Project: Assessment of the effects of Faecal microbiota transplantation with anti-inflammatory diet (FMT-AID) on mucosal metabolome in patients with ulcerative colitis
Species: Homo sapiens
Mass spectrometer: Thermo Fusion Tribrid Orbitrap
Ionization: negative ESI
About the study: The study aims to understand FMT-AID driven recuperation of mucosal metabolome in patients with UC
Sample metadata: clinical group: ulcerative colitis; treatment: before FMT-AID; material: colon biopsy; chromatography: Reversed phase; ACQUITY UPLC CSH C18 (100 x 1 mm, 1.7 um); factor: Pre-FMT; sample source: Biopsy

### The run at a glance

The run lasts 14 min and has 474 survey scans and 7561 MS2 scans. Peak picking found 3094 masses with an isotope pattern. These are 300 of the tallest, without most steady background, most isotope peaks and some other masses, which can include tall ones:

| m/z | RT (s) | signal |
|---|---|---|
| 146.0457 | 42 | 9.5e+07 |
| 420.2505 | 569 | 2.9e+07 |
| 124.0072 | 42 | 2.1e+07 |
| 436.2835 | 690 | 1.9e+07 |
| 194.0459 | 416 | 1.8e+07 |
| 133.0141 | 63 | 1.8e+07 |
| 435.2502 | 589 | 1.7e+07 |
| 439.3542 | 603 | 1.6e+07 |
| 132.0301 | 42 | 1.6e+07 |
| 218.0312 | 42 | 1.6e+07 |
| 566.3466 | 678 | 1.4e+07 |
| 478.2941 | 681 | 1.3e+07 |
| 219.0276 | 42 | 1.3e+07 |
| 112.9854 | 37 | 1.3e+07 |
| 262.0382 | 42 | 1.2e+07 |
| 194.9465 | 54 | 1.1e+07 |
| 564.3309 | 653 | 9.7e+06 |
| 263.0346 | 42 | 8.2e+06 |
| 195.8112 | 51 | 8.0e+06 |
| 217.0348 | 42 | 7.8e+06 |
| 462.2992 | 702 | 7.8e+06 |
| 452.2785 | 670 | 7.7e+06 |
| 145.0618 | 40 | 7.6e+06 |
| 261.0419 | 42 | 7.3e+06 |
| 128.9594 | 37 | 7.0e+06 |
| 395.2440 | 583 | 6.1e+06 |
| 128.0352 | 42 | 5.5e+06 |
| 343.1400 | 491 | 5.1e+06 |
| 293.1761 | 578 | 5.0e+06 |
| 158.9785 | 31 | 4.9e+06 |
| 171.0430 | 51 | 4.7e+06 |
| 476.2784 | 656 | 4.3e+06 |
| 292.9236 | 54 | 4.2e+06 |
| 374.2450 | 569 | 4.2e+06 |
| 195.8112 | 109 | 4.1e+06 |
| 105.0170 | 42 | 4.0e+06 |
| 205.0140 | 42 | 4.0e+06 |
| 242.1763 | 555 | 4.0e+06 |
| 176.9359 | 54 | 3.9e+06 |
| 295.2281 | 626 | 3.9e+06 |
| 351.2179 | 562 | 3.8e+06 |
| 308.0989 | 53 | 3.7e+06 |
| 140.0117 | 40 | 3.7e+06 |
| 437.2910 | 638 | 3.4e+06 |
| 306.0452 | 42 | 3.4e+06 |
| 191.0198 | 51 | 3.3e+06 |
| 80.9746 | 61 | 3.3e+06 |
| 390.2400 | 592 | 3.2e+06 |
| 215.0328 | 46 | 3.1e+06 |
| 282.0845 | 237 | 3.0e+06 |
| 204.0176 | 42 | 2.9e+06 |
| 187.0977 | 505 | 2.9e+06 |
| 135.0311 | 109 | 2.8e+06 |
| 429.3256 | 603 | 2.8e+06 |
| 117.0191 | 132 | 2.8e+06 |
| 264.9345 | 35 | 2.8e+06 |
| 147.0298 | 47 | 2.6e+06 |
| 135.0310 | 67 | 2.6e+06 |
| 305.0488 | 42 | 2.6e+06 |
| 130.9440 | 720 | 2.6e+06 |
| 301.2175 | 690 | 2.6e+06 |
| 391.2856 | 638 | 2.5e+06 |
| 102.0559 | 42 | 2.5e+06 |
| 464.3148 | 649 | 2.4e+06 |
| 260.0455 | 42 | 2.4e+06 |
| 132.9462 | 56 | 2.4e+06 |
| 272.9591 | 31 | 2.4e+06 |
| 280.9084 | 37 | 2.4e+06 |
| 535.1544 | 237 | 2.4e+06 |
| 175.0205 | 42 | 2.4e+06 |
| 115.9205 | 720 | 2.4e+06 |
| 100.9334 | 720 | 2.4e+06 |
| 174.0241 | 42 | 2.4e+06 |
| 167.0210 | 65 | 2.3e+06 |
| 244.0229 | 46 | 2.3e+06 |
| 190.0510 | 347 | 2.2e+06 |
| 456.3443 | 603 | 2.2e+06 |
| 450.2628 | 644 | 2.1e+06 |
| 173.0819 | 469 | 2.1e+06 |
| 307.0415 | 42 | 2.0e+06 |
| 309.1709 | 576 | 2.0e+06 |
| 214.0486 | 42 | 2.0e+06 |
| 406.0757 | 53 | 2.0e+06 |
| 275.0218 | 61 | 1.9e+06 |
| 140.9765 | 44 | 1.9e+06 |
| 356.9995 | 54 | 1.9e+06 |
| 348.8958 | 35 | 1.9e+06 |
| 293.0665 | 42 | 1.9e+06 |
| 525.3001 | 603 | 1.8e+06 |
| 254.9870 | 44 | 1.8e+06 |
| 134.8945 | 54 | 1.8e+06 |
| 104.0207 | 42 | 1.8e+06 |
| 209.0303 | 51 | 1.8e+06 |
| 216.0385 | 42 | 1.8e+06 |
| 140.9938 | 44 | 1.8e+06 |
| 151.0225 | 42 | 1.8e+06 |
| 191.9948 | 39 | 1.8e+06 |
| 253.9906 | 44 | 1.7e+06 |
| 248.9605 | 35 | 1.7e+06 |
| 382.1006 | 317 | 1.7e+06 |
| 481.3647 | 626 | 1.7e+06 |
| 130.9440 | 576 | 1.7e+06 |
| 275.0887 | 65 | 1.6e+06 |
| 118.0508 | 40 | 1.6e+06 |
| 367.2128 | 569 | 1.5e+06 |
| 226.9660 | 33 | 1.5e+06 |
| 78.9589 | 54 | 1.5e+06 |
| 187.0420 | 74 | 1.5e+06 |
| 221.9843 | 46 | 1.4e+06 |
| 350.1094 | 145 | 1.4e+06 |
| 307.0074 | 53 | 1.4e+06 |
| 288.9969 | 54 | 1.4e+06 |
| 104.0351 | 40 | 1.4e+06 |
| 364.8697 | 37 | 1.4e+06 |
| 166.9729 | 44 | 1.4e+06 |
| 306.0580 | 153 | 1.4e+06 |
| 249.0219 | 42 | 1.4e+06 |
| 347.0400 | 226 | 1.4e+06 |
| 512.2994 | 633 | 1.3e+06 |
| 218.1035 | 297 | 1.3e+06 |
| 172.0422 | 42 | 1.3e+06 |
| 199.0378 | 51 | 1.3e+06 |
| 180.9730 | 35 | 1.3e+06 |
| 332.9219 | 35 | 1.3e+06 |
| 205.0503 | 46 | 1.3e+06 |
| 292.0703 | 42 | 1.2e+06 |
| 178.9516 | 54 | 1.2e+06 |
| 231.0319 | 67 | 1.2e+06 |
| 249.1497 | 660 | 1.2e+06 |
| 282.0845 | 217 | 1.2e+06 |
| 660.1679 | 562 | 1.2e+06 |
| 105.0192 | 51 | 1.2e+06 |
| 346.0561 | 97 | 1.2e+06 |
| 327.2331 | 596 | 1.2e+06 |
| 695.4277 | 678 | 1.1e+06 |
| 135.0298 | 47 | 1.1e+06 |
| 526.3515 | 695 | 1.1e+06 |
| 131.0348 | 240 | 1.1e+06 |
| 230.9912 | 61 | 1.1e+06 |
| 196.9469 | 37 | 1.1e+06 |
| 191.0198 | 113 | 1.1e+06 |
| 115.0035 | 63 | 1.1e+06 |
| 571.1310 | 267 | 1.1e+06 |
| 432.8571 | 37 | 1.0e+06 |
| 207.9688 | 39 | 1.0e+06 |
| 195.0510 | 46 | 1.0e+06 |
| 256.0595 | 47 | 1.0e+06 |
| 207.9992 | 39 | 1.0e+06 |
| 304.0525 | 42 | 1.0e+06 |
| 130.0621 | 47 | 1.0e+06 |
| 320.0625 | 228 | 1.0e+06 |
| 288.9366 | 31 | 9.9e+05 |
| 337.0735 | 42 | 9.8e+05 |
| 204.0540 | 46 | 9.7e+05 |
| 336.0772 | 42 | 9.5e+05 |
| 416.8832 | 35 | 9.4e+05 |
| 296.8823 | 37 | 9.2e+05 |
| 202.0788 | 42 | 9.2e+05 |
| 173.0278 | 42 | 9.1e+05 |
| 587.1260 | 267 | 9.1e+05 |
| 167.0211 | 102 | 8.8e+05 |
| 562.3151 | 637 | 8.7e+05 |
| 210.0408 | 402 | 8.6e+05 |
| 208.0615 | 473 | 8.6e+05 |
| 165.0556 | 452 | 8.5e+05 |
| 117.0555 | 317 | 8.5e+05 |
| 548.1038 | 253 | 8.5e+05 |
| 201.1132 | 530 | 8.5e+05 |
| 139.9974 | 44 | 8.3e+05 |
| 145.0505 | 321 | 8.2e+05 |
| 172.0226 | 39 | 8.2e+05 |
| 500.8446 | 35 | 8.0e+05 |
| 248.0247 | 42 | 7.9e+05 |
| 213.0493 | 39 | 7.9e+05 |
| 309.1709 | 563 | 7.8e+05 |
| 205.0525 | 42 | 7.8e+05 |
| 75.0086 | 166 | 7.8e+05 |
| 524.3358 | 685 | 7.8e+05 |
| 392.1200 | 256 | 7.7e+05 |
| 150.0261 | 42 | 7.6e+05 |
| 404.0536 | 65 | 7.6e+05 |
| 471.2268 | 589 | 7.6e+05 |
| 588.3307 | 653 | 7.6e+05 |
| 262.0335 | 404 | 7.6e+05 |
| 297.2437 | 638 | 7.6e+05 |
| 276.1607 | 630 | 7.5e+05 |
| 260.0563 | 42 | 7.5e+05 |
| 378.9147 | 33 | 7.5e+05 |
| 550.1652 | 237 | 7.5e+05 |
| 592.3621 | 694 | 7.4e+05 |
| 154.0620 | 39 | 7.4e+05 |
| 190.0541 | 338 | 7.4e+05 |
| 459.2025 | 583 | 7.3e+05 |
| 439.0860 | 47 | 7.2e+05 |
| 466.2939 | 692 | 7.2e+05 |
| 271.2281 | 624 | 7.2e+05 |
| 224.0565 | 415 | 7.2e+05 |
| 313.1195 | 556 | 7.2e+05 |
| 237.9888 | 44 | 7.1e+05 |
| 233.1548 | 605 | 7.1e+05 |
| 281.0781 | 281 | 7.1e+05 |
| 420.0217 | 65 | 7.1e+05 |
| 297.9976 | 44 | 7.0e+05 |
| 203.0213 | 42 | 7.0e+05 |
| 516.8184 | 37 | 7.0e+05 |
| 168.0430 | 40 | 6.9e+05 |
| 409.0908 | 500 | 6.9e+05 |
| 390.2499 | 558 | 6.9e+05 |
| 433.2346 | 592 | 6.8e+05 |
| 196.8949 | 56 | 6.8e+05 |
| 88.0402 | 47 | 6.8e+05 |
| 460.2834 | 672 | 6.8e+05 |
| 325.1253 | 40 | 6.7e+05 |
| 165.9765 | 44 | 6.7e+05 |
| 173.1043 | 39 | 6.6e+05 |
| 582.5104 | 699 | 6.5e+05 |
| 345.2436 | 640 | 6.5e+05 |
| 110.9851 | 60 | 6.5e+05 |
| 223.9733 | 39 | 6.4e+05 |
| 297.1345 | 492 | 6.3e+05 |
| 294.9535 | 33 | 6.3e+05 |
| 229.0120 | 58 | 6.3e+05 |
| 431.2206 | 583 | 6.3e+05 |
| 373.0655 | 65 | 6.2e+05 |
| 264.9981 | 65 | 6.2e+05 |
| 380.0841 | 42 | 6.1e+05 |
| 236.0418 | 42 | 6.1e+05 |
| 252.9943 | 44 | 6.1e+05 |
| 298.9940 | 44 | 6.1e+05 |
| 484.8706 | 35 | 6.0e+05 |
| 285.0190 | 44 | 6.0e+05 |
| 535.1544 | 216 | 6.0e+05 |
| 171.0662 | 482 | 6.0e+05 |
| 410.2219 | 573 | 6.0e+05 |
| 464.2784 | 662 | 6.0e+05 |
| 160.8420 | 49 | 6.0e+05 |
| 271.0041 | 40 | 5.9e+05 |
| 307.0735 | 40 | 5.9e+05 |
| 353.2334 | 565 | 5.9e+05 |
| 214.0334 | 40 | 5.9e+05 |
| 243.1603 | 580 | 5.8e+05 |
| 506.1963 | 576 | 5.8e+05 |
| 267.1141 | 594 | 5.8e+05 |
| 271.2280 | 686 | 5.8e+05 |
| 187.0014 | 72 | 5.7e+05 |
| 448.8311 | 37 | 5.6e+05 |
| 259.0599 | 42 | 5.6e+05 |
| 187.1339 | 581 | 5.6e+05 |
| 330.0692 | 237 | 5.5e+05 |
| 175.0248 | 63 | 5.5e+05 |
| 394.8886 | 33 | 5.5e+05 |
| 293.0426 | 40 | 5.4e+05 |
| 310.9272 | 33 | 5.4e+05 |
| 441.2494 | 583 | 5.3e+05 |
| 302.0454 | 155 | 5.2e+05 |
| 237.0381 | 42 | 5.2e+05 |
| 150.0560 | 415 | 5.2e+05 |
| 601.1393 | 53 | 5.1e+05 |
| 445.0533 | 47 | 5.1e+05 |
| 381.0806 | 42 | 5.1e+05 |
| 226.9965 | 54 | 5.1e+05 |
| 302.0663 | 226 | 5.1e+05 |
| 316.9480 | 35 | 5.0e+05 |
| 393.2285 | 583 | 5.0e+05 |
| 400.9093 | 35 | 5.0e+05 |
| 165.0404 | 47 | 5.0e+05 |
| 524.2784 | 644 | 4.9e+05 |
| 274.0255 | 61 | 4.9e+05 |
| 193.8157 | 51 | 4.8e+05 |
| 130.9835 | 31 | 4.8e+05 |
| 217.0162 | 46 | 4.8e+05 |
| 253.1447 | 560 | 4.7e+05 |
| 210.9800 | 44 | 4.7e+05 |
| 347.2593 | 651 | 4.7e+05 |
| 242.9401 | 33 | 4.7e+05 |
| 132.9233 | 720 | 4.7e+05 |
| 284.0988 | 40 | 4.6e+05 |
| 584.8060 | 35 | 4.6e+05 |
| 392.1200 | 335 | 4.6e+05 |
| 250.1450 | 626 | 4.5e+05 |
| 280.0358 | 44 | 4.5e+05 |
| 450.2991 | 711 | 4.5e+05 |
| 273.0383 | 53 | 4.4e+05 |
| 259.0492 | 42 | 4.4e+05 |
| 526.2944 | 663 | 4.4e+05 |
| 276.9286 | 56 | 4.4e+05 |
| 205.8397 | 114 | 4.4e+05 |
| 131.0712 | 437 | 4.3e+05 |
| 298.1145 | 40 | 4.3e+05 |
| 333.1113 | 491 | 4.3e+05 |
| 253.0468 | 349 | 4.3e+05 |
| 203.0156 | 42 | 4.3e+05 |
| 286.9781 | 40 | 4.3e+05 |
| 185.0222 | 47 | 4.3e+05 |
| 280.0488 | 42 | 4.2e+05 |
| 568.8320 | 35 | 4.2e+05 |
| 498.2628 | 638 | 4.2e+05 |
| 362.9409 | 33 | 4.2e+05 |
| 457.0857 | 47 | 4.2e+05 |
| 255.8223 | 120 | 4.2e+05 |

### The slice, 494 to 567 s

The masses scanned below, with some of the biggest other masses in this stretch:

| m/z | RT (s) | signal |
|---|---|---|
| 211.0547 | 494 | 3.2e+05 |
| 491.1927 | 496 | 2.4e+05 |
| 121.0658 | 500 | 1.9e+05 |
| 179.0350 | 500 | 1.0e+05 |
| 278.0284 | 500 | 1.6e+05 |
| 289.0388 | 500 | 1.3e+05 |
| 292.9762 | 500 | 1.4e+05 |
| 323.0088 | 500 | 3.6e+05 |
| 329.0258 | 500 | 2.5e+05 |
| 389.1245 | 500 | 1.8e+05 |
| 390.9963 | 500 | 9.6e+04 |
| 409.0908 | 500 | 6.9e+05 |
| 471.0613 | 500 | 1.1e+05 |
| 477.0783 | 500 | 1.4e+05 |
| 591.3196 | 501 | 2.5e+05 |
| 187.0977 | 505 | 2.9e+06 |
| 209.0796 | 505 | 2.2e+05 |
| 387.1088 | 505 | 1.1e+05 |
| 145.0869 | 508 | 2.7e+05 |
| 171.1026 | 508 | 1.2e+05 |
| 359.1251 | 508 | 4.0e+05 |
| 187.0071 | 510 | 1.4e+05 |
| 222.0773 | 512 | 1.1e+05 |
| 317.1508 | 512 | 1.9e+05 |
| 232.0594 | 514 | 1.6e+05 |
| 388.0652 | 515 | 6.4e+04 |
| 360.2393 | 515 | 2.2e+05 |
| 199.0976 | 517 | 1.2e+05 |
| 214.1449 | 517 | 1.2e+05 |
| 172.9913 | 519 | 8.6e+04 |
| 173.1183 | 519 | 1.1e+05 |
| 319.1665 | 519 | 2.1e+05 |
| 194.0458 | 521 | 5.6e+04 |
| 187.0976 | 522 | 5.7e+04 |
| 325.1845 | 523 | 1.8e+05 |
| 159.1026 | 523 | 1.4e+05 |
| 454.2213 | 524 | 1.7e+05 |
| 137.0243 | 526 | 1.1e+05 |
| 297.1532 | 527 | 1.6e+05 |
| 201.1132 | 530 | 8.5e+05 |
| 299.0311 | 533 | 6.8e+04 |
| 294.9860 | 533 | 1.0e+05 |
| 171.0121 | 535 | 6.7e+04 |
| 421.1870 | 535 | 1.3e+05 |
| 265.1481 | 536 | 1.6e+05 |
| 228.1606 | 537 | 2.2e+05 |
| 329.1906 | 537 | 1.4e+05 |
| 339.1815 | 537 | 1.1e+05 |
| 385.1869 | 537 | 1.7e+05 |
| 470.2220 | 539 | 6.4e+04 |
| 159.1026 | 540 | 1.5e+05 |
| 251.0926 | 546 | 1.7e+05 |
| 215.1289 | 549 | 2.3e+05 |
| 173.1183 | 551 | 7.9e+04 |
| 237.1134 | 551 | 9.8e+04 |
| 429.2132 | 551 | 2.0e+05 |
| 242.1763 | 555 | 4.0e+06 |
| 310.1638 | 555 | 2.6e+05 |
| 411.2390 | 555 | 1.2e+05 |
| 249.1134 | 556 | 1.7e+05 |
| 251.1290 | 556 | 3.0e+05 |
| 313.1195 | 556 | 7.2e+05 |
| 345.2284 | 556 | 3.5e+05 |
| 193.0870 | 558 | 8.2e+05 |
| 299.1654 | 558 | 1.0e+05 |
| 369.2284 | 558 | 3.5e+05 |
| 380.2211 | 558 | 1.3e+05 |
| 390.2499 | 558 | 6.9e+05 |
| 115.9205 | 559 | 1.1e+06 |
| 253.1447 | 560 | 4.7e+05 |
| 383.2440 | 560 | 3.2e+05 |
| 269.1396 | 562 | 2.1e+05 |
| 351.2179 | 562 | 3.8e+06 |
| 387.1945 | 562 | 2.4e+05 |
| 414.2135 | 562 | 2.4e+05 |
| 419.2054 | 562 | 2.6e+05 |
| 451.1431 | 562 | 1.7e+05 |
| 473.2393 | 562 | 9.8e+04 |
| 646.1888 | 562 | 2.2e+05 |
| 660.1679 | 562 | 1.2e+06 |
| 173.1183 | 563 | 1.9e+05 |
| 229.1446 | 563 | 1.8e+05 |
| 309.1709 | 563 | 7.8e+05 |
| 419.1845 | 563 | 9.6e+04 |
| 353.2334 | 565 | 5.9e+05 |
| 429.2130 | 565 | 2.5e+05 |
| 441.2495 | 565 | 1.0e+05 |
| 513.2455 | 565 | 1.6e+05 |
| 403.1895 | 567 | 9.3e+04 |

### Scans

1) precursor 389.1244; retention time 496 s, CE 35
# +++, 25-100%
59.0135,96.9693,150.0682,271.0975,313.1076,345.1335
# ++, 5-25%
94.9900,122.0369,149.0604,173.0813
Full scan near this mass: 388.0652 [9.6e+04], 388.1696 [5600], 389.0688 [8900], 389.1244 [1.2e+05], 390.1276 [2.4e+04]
C20H21O8-; most likely C20H22O8 as [M-H]-. No structure assigned.
Annotated peaks: 59.0135 C2H3O2-; 122.0369 C7H6O2-•; 149.0604 C9H9O2-; 150.0682 C9H10O2-•; 173.0813 C8H13O4-; 271.0975 C16H15O4-; 313.1076 C18H17O5-; 345.1335 C19H21O6-

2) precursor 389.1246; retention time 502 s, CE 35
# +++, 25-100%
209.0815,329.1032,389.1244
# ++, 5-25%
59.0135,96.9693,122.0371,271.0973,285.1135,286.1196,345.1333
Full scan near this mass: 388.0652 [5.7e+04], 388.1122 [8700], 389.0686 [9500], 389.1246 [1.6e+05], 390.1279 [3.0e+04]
Ion formula probably C20H21O8-.
Annotated peaks: 59.0135 C2H3O2-; 122.0371 C7H6O2-•; 209.0815 C11H13O4-; 271.0973 C16H15O4-; 285.1135 C17H17O4-; 286.1196 C17H18O4-•; 329.1032 C18H17O6-; 345.1333 C19H21O6-; 389.1244 C20H21O8- precursor

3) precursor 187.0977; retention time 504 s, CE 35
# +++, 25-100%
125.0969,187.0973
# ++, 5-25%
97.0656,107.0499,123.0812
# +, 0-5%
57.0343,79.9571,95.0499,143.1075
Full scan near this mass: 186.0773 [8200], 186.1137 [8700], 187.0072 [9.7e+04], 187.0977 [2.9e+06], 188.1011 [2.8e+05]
Azelaic acid, C9H16O4, [M-H]-, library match (level 2). SMILES O=C(O)CCCCCCCC(=O)O Shorthand FA 9:1;O2.
Annotated peaks: 57.0343 C3H5O-; 95.0499 C6H7O-; 97.0656 C6H9O-; 123.0812 C8H11O-; 125.0969 C8H13O-; 143.1075 C8H15O2-; 187.0973 C9H15O4- precursor

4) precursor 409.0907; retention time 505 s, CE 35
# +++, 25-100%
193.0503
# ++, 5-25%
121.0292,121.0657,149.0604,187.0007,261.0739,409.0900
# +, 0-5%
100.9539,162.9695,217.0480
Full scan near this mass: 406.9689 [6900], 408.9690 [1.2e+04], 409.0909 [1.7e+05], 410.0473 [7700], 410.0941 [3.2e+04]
C20H18NaO8-; most likely C20H20O8 as [M+Na-2H]-. No structure assigned. This ion alone may not settle the call.
Annotated peaks: 121.0292 C7H5O2-; 121.0657 C8H9O-; 149.0604 C9H9O2-; 193.0503 C10H9O4-; 261.0739 C12H14NaO5-; 409.0900 C20H18NaO8- precursor

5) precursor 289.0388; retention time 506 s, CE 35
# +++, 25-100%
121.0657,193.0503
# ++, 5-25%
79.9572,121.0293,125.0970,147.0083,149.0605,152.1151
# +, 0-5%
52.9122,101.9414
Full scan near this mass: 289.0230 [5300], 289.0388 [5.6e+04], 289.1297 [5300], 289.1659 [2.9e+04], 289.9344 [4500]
Precursor ion composition C11H13O7S-; no structure assigned.
Annotated peaks: 121.0293 C7H5O2-; 121.0657 C8H9O-; 125.0970 C8H13O-; 149.0605 C9H9O2-; 193.0503 C10H9O4-

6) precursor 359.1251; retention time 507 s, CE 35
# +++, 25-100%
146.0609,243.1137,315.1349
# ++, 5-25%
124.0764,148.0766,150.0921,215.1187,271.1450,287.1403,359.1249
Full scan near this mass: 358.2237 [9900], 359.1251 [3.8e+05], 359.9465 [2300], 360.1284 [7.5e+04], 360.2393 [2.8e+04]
C18H19N2O6-; most likely C18H20N2O6 as [M-H]-. No structure assigned.
Annotated peaks: 124.0764 C7H10NO-; 146.0609 C9H8NO-; 148.0766 C9H10NO-; 150.0921 C9H12NO-; 215.1187 C13H15N2O-; 243.1137 C14H15N2O2-; 271.1450 C16H19N2O2-; 287.1403 C16H19N2O3-; 315.1349 C17H19N2O4-; 359.1249 C18H19N2O6- precursor
Candidates for C18H20N2O6 [M-H]-, with the chance of each: 12% CC1=C(CCC(=O)O)C(=Cc2[nH]c(C=O)c(C)c2CCC(=O)O)NC1=O (in silico); 88% none of these

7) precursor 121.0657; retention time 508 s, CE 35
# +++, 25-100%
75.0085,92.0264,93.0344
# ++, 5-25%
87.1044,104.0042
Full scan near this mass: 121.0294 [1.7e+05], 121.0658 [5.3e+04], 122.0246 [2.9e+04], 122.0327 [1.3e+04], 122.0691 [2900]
Elutes with scan 4, which has this ion among its fragments, so it may be a piece formed before the scan. Without that clue: Ion formula C8H9O-; adduct and structure open.
Annotated peaks: 92.0264 C6H4O-•; 93.0344 C6H5O-

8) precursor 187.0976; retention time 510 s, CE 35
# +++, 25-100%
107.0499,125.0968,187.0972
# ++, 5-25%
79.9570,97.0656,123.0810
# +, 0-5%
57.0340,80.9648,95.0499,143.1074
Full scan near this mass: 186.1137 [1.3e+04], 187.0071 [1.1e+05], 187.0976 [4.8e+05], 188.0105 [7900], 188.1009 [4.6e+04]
Level 3: C9H16O4 | [M-H]- | Azelaic acid or isomer | O=C(O)CCCCCCCC(=O)O.
Annotated peaks: 57.0340 C3H5O-; 95.0499 C6H7O-; 97.0656 C6H9O-; 123.0810 C8H11O-; 125.0968 C8H13O-; 143.1074 C8H15O2-; 187.0972 C9H15O4- precursor

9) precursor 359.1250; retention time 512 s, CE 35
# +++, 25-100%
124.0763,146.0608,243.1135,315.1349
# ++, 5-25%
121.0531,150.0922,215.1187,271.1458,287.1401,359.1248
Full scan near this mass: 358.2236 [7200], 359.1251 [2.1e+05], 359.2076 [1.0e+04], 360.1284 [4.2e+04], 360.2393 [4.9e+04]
C18H19N2O6-; most likely C18H20N2O6 as [M-H]-. No structure assigned.
Annotated peaks: 121.0531 C7H7NO-•; 124.0763 C7H10NO-; 146.0608 C9H8NO-; 150.0922 C9H12NO-; 215.1187 C13H15N2O-; 243.1135 C14H15N2O2-; 287.1401 C16H19N2O3-; 315.1349 C17H19N2O4-; 359.1248 C18H19N2O6- precursor
Candidates for C18H20N2O6 [M-H]-, with the chance of each: 12% CC1=C(CCC(=O)O)C(=Cc2[nH]c(C=O)c(C)c2CCC(=O)O)NC1=O (in silico); 88% none of these

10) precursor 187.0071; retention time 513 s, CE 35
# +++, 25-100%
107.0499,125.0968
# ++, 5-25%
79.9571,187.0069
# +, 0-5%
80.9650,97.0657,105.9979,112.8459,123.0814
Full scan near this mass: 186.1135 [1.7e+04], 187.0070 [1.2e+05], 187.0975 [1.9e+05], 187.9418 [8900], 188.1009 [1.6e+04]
C7H7O4S-; most likely C7H8O4S as [M-H]-. No structure assigned. Likely class: Organic sulfuric acids and derivatives.
Annotated peaks: 80.9650 HO3S-; 107.0499 C7H7O-; 187.0069 C7H7O4S- precursor
Candidates for C7H8O4S [M-H]-, with the chance of each: 10% o-cresol sulfate, Cc1ccccc1OS(=O)(=O)O; 9% p-Cresol sulfate, Cc1ccc(OS(=O)(=O)O)cc1; 4% (3-methylphenyl) hydrogen sulfate, Cc1cccc(OS(=O)(=O)O)c1; 77% none of these

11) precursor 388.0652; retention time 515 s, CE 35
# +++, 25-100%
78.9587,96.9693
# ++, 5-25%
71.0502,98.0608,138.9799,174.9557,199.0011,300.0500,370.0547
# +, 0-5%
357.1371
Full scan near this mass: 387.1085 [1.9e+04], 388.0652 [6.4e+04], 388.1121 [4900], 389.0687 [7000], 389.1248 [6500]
Ion formula C11H19NO12P-; adduct and structure open.
Annotated peaks: 71.0502 C4H7O-; 78.9587 O3P-; 96.9693 H2O4P-; 98.0608 C5H8NO-; 138.9799 C2H4O5P-; 199.0011 C4H8O7P-

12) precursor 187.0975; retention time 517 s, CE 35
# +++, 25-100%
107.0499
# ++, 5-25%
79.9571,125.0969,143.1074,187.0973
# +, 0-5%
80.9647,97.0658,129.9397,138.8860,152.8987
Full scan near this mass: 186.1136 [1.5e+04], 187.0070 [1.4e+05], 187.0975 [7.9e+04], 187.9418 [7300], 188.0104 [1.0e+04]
C9H15O4-; most likely C9H16O4 as [M-H]-. No structure assigned.
Annotated peaks: 107.0499 C7H7O-; 125.0969 C8H13O-; 143.1074 C8H15O2-; 187.0973 C9H15O4- precursor
Candidates for C9H16O4 [M-H]-, with the chance of each: 9% 3,4-dimethylheptanedioic acid, CC(CCC(=O)O)C(C)CC(=O)O; 5% Azelaic acid, O=C(O)CCCCCCCC(=O)O; 86% none of these

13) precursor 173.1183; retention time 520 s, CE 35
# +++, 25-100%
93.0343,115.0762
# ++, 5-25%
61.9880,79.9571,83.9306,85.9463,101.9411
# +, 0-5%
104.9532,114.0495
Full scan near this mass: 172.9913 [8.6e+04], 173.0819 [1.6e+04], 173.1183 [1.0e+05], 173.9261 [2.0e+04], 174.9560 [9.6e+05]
Ion formula C9H17O3-; adduct and structure open.
Annotated peaks: 93.0343 C6H5O-; 115.0762 C6H11O2-

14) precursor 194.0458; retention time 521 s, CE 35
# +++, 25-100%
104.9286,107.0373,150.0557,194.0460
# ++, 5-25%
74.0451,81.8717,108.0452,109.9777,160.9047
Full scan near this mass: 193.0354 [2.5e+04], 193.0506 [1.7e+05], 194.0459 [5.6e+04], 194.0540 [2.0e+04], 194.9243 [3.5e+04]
[M-H]- of C9H9NO4: N-Acetyl Mesalazine, CC(=O)Nc1ccc(O)c(C(=O)O)c1.
Annotated peaks: 107.0373 C6H5NO-•; 108.0452 C6H6NO-; 150.0557 C8H8NO2-; 194.0460 C9H8NO4- precursor
Candidates for C9H9NO4 [M-H]-, with the chance of each: 92% N-Acetyl Mesalazine, CC(=O)Nc1ccc(O)c(C(=O)O)c1; 8% none of these

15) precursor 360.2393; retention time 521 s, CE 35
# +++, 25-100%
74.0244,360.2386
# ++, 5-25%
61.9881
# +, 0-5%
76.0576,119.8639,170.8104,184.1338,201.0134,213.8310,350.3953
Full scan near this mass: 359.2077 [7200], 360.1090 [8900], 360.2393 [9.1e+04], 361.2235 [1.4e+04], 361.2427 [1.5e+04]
Ion formula C18H34NO6-; adduct and structure open.
Annotated peaks: 74.0244 C2H4NO2-; 184.1338 C10H18NO2-; 360.2386 C18H34NO6- precursor

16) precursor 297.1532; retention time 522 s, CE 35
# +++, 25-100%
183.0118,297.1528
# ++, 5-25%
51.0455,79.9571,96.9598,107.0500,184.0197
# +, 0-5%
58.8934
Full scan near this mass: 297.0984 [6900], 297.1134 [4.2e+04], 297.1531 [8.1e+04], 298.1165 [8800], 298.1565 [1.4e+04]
C16H25O3S-; most likely C16H26O3S as [M-H]-. No structure assigned.
Annotated peaks: 107.0500 C7H7O-; 183.0118 C8H7O3S-; 184.0197 C8H8O3S-•; 297.1528 C16H25O3S- precursor
Candidates for C16H26O3S [M-H]-, with the chance of each: 18% 4-decan-3-ylbenzenesulfonic acid, CCCCCCCC(CC)c1ccc(S(=O)(=O)O)cc1; 7% 4-decan-2-ylbenzenesulfonic acid, CCCCCCCCC(C)c1ccc(S(=O)(=O)O)cc1; 5% 4-decylbenzenesulfonic acid, CCCCCCCCCCc1ccc(S(=O)(=O)O)cc1; 4% 4-decan-5-ylbenzenesulfonic acid, CCCCCC(CCCC)c1ccc(S(=O)(=O)O)cc1; 4% C10-LAS, CCCCCCC(CCC)c1ccc(S(=O)(=O)O)cc1; 62% none of these

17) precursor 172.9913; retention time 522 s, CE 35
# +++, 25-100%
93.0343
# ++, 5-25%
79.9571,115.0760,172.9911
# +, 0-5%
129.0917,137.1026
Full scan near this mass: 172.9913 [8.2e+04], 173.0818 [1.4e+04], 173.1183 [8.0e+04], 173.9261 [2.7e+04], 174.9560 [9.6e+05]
C6H5O4S-; most likely C6H6O4S as [M-H]-. No structure assigned.
Annotated peaks: 93.0343 C6H5O-; 172.9911 C6H5O4S- precursor
Candidates for C6H6O4S [M-H]-, with the chance of each: 16% O-phenolsulfonic acid, O=S(=O)(O)c1ccccc1O; 8% Phenylsulfate, O=S(=O)(O)Oc1ccccc1; 7% m-Phenolsulfonic acid, O=S(=O)(O)c1cccc(O)c1; 5% Phenolsulfonic acid, O=S(=O)(O)c1ccc(O)cc1; 64% none of these

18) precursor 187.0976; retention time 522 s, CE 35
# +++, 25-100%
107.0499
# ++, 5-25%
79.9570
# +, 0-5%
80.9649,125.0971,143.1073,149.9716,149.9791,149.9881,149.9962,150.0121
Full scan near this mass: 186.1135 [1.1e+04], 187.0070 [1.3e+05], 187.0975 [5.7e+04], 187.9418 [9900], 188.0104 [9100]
C9H15O4-; most likely C9H16O4 as [M-H]-. No structure assigned.
Annotated peaks: 107.0499 C7H7O-; 125.0971 C8H13O-
Candidates for C9H16O4 [M-H]-, with the chance of each: 9% 3,4-dimethylheptanedioic acid, CC(CCC(=O)O)C(C)CC(=O)O; 5% Azelaic acid, O=C(O)CCCCCCCC(=O)O; 86% none of these

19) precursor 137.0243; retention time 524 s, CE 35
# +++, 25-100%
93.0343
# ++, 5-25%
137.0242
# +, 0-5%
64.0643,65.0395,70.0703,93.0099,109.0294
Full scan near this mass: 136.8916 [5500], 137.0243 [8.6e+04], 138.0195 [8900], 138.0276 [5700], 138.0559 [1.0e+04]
C7H5O3-; most likely C7H6O3 as [M-H]-. No structure assigned.
Annotated peaks: 93.0343 C6H5O-; 137.0242 C7H5O3- precursor
Candidates for C7H6O3 [M-H]-, with the chance of each: 31% Salicylic acid, O=C(O)c1ccccc1O; 14% 4-Hydroxybenzoic acid, O=C(O)c1ccc(O)cc1; 7% O=C(O)C1=CC(=CO)C=C1; 6% 3-hydroxybenzoic acid, O=C(O)c1cccc(O)c1; 42% none of these

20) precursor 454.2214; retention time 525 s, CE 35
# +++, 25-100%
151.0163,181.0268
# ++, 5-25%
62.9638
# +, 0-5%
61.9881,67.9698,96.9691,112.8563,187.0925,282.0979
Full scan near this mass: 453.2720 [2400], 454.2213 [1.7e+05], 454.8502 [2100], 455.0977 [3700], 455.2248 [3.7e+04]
Level 4: C19H37NO9P-.
Annotated peaks: 151.0163 C4H8O4P-; 181.0268 C5H10O5P-

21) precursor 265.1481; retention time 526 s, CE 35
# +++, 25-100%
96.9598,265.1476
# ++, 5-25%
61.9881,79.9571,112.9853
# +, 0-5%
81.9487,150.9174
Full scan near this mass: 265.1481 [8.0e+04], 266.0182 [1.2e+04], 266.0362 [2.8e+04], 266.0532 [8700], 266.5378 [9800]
Ion formula C12H25O4S-; adduct and structure open. Likely class: Organic sulfuric acids and derivatives.
Annotated peaks: 96.9598 HO4S-; 265.1476 C12H25O4S- precursor

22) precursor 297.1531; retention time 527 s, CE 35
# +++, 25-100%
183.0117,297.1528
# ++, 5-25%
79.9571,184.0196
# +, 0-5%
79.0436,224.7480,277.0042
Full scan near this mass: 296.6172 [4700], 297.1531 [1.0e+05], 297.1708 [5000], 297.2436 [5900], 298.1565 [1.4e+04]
C16H25O3S-; most likely C16H26O3S as [M-H]-. No structure assigned. Likely class: Benzene and substituted derivatives.
Annotated peaks: 183.0117 C8H7O3S-; 184.0196 C8H8O3S-•; 297.1528 C16H25O3S- precursor
Candidates for C16H26O3S [M-H]-, with the chance of each: 18% 4-decan-3-ylbenzenesulfonic acid, CCCCCCCC(CC)c1ccc(S(=O)(=O)O)cc1; 7% 4-decan-2-ylbenzenesulfonic acid, CCCCCCCCC(C)c1ccc(S(=O)(=O)O)cc1; 5% 4-decylbenzenesulfonic acid, CCCCCCCCCCc1ccc(S(=O)(=O)O)cc1; 4% 4-decan-5-ylbenzenesulfonic acid, CCCCCC(CCCC)c1ccc(S(=O)(=O)O)cc1; 4% C10-LAS, CCCCCCC(CCC)c1ccc(S(=O)(=O)O)cc1; 62% none of these

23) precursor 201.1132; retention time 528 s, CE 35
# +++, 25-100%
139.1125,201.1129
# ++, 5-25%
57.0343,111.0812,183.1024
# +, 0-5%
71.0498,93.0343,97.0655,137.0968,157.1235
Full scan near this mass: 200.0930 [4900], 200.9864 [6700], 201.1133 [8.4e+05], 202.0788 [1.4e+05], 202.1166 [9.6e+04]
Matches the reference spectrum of Sebacic acid. Formula C10H18O4, ion [M-H]-, structure O=C(O)CCCCCCCCC(=O)O.
Annotated peaks: 57.0343 C3H5O-; 71.0498 C4H7O-; 111.0812 C7H11O-; 137.0968 C9H13O-; 139.1125 C9H15O-; 157.1235 C9H17O2-; 183.1024 C10H15O3-; 201.1129 C10H17O4- precursor

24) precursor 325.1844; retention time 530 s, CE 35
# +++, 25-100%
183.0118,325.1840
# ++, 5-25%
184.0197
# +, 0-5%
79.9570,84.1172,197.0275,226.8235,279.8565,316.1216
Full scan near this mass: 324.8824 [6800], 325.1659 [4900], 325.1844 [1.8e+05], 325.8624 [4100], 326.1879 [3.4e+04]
C18H29O3S-; most likely C18H30O3S as [M-H]-. No structure assigned.
Annotated peaks: 183.0118 C8H7O3S-; 184.0197 C8H8O3S-•; 197.0275 C9H9O3S-; 325.1840 C18H29O3S- precursor
Candidates for C18H30O3S [M-H]-, with the chance of each: 24% 4-dodecan-2-ylbenzenesulfonic acid, CCCCCCCCCCC(C)c1ccc(S(=O)(=O)O)cc1; 23% 4-dodecan-3-ylbenzenesulfonic acid, CCCCCCCCCC(CC)c1ccc(S(=O)(=O)O)cc1; 5% Dodecylbenzenesulfonic acid, CCCCCCCCCCCCc1ccc(S(=O)(=O)O)cc1; 48% none of these

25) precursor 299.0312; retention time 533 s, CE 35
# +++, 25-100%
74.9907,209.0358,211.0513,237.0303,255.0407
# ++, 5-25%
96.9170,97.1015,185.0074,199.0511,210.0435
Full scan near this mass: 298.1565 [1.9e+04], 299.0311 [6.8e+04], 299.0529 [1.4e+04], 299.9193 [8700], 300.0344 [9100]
C14H7N2O6-; most likely C14H8N2O6 as [M-H]-. No structure assigned.
Annotated peaks: 199.0511 C11H7N2O2-; 211.0513 C12H7N2O2-; 255.0407 C13H7N2O4-
Candidates for C14H8N2O6 [M-H]-, with the chance of each: 50% Cinnabarinic acid, Nc1c(C(=O)O)c2nc3c(C(=O)O)cccc3oc-2cc1=O; 50% none of these

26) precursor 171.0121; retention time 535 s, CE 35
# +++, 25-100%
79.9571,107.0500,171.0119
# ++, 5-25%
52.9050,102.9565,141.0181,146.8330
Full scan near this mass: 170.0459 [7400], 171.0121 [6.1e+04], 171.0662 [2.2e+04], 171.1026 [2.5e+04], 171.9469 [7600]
C7H7O3S-; most likely C7H8O3S as [M-H]-. No structure assigned.
Annotated peaks: 107.0500 C7H7O-; 171.0119 C7H7O3S- precursor
Candidates for C7H8O3S [M-H]-, with the chance of each: 11% p-Toluenesulfonic acid, Cc1ccc(S(=O)(=O)O)cc1; 5% 2-Methylbenzenesulfonic acid, Cc1ccccc1S(=O)(=O)O; 84% none of these

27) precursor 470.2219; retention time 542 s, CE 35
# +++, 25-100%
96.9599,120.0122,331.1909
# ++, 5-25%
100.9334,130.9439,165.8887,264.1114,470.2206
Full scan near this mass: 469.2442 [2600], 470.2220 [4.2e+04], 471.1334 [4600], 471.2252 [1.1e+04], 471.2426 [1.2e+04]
C23H36NO7S-; most likely C23H37NO7S as [M-H]-. No structure assigned. This scan alone may not settle the call.
Annotated peaks: 96.9599 HO4S-; 120.0122 C3H6NO2S-; 331.1909 C20H27O4-; 470.2206 C23H36NO7S- precursor

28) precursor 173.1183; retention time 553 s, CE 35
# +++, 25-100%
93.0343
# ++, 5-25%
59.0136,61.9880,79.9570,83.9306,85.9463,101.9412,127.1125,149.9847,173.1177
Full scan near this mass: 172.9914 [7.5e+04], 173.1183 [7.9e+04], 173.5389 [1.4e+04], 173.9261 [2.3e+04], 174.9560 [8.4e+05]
Ion formula C9H17O3-; adduct and structure open.
Annotated peaks: 59.0136 C2H3O2-; 93.0343 C6H5O-; 127.1125 C8H15O-; 173.1177 C9H17O3- precursor

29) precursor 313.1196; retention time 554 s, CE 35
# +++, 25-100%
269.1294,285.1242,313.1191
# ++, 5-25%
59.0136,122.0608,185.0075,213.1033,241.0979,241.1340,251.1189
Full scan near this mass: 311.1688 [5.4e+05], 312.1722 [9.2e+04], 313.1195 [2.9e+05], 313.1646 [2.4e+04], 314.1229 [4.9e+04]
Ion formula C17H17N2O4-; adduct and structure open.
Annotated peaks: 59.0136 C2H3O2-; 122.0608 C7H8NO-; 213.1033 C13H13N2O-; 241.0979 C14H13N2O2-; 241.1340 C15H17N2O-; 251.1189 C16H15N2O-; 269.1294 C16H17N2O2-; 285.1242 C16H17N2O3-; 313.1191 C17H17N2O4- precursor

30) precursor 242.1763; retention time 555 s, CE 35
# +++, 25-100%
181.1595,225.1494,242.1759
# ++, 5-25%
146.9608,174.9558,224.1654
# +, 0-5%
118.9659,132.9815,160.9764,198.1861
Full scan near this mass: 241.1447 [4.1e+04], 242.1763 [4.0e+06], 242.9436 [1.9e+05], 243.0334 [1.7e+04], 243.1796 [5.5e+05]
Ion formula C13H24NO3-; adduct and structure open.
Annotated peaks: 181.1595 C12H21O-; 198.1861 C12H24NO-; 224.1654 C13H22NO2-; 225.1494 C13H21O3-; 242.1759 C13H24NO3- precursor

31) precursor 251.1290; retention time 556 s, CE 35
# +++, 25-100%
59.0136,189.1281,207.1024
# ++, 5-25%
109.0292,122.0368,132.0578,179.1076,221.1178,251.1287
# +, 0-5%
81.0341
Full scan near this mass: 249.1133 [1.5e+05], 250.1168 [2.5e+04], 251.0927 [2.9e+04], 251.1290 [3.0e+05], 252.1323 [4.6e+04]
Ion formula C14H19O4-; adduct and structure open.
Annotated peaks: 59.0136 C2H3O2-; 81.0341 C5H5O-; 109.0292 C6H5O2-; 122.0368 C7H6O2-•; 132.0578 C9H8O-•; 179.1076 C11H15O2-; 189.1281 C13H17O-; 207.1024 C12H15O3-; 221.1178 C13H17O3-; 251.1287 C14H19O4- precursor

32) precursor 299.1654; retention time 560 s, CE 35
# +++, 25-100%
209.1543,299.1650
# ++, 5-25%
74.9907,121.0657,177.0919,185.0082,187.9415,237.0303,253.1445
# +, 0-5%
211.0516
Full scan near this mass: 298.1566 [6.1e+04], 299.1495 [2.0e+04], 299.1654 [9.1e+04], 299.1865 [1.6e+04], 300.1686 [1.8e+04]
Ion formula probably C19H23O3-. This scan alone may not settle the call.

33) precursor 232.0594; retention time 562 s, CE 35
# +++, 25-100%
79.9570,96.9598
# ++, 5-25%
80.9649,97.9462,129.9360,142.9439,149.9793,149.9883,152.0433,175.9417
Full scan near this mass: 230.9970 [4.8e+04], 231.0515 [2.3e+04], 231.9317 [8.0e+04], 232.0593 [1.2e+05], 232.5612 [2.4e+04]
Reads as inorganic or metal-containing ion. The spectrum may be mixed.

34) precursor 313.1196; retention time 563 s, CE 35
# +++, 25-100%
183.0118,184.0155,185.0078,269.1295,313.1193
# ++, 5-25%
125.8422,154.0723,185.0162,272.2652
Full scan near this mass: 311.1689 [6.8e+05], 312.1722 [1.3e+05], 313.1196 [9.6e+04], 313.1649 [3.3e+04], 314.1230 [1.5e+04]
Ion formula C17H17N2O4-; adduct and structure open. This scan alone may not settle the call.

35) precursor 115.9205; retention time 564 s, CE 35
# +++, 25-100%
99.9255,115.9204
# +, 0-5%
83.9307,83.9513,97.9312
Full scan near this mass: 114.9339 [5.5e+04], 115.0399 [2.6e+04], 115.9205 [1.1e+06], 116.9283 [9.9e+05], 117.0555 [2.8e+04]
Reads as inorganic or metal-containing ion. This scan alone may not settle the call.

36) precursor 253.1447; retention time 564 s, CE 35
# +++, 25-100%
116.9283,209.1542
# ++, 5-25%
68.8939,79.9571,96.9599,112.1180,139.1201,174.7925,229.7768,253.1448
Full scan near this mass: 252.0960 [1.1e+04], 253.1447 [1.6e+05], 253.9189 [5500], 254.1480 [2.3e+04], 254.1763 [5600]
Ion formula C14H21O4-; adduct and structure open. This scan alone may not settle the call.
Annotated peaks: 209.1542 C13H21O2-; 253.1448 C14H21O4- precursor

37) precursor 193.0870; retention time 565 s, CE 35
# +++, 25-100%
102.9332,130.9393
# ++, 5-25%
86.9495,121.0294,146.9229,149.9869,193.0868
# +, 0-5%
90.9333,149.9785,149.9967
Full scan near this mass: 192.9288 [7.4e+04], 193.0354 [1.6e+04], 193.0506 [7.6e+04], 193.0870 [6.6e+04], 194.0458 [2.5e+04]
Ion formula probably C11H13O3-. Some main peaks are unassigned, so the spectrum may be mixed. The spectrum may be mixed.

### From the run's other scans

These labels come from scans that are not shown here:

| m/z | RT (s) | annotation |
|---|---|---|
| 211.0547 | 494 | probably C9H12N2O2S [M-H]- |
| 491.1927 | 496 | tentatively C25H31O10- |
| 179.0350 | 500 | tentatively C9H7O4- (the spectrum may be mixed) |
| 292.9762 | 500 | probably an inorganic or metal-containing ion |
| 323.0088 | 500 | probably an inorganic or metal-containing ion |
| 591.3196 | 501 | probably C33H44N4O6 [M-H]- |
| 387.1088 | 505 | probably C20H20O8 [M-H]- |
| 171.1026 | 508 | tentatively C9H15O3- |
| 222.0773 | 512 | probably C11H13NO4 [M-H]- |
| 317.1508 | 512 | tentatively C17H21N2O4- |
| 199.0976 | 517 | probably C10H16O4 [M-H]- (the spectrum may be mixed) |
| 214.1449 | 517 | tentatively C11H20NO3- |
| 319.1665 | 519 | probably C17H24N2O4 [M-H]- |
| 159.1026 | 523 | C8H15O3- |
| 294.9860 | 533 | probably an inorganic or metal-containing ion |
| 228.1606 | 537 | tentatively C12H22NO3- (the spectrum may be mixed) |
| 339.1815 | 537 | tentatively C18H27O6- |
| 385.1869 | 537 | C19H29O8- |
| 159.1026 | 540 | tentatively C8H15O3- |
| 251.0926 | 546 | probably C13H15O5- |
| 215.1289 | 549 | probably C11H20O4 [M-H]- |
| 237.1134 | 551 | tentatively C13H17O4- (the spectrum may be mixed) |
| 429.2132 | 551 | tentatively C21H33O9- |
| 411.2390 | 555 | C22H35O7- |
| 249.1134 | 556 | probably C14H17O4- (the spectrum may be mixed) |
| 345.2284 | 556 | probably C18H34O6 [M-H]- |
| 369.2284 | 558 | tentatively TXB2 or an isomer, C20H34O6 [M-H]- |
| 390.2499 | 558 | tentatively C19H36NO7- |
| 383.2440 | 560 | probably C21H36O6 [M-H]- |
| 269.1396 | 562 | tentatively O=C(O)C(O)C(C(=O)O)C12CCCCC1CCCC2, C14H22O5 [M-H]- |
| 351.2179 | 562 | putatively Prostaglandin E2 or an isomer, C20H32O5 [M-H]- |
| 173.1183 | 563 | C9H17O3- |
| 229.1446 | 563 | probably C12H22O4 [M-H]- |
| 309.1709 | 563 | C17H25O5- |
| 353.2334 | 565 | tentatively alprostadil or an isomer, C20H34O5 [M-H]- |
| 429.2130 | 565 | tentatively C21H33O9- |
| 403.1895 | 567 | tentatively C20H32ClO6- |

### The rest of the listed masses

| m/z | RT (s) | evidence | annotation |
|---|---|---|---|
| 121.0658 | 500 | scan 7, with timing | C8H9O-, probably an in-source fragment of the molecule that gives 409.0908 (C20H20O8) |
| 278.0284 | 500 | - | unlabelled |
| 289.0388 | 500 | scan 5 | C11H13O7S- |
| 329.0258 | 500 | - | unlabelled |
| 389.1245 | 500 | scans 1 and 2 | probably C20H22O8 [M-H]- |
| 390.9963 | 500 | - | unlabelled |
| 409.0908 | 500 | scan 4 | probably C20H20O8 [M+Na-2H]- |
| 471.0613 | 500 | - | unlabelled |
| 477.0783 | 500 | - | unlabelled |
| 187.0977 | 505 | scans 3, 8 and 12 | putatively Azelaic acid, C9H16O4 [M-H]- |
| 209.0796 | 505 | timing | probably [M+Na-2H]- of the molecule that gives 187.0977 (putatively Azelaic acid) |
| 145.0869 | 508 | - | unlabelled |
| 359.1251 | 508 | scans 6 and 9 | probably C18H20N2O6 [M-H]- |
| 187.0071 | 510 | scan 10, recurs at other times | probably C7H8O4S [M-H]- (perhaps background, or a peak's tail) |
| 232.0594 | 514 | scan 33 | probably an inorganic or metal-containing ion |
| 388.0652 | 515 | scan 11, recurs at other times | C11H19NO12P- (perhaps background, or a peak's tail) |
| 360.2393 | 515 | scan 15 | C18H34NO6- |
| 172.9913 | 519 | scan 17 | probably C6H6O4S [M-H]- |
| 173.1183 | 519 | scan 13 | C9H17O3- |
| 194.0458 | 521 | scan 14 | N-Acetyl Mesalazine, C9H9NO4 [M-H]- |
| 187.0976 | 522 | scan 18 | probably C9H16O4 [M-H]- |
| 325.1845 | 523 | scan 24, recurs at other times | probably C18H30O3S [M-H]- (perhaps background, or a peak's tail) |
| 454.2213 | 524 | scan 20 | C19H37NO9P- |
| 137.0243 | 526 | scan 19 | probably C7H6O3 [M-H]- |
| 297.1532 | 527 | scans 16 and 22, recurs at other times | probably C16H26O3S [M-H]- (perhaps background, or a peak's tail) |
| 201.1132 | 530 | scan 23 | putatively Sebacic acid, C10H18O4 [M-H]- |
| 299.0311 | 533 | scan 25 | probably C14H8N2O6 [M-H]- |
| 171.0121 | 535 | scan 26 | probably C7H8O3S [M-H]- |
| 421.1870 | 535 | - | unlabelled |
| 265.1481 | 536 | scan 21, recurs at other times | C12H25O4S- (perhaps background, or a peak's tail) |
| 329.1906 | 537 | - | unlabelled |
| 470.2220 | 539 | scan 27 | probably C23H37NO7S [M-H]- |
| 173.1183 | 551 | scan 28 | C9H17O3- |
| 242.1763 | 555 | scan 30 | C13H24NO3- |
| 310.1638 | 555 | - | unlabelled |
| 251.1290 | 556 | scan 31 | C14H19O4- |
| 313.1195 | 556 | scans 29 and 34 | C17H17N2O4- |
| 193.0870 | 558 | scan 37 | tentatively C11H13O3- (the spectrum may be mixed) |
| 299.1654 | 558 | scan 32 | tentatively C19H23O3- |
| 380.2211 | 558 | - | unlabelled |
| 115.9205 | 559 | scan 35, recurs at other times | probably an inorganic or metal-containing ion (perhaps background, or a peak's tail) |
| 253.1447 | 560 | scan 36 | probably C14H21O4- |
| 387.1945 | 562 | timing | probably [M+Cl]- of the molecule that gives 351.2179 (putatively Prostaglandin E2 or an isomer) |
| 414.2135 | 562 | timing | probably [M+NO3]- of the molecule that gives 351.2179 (putatively Prostaglandin E2 or an isomer) |
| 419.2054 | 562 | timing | probably [M-H+HCOONa]- of the molecule that gives 351.2179 (putatively Prostaglandin E2 or an isomer) |
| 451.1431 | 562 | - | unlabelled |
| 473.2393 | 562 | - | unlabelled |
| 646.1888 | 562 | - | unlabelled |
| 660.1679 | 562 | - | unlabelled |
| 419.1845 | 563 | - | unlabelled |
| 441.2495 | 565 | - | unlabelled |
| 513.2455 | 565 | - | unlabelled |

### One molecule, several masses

- At 500 s, 2 masses probably come from one molecule, C20H20O8: 409.0908 [M+Na-2H]- and 121.0658 fragment.
- At 505 s, 2 masses probably come from one molecule, putatively Azelaic acid (C9H16O4): 187.0977 [M-H]- and 209.0796 [M+Na-2H]-.
- At 562 s, 4 masses probably come from one molecule, putatively Prostaglandin E2 or an isomer (C20H32O5): 351.2179 [M-H]-, 387.1945 [M+Cl]-, 414.2135 [M+NO3]- and 419.2054 [M-H+HCOONa]-.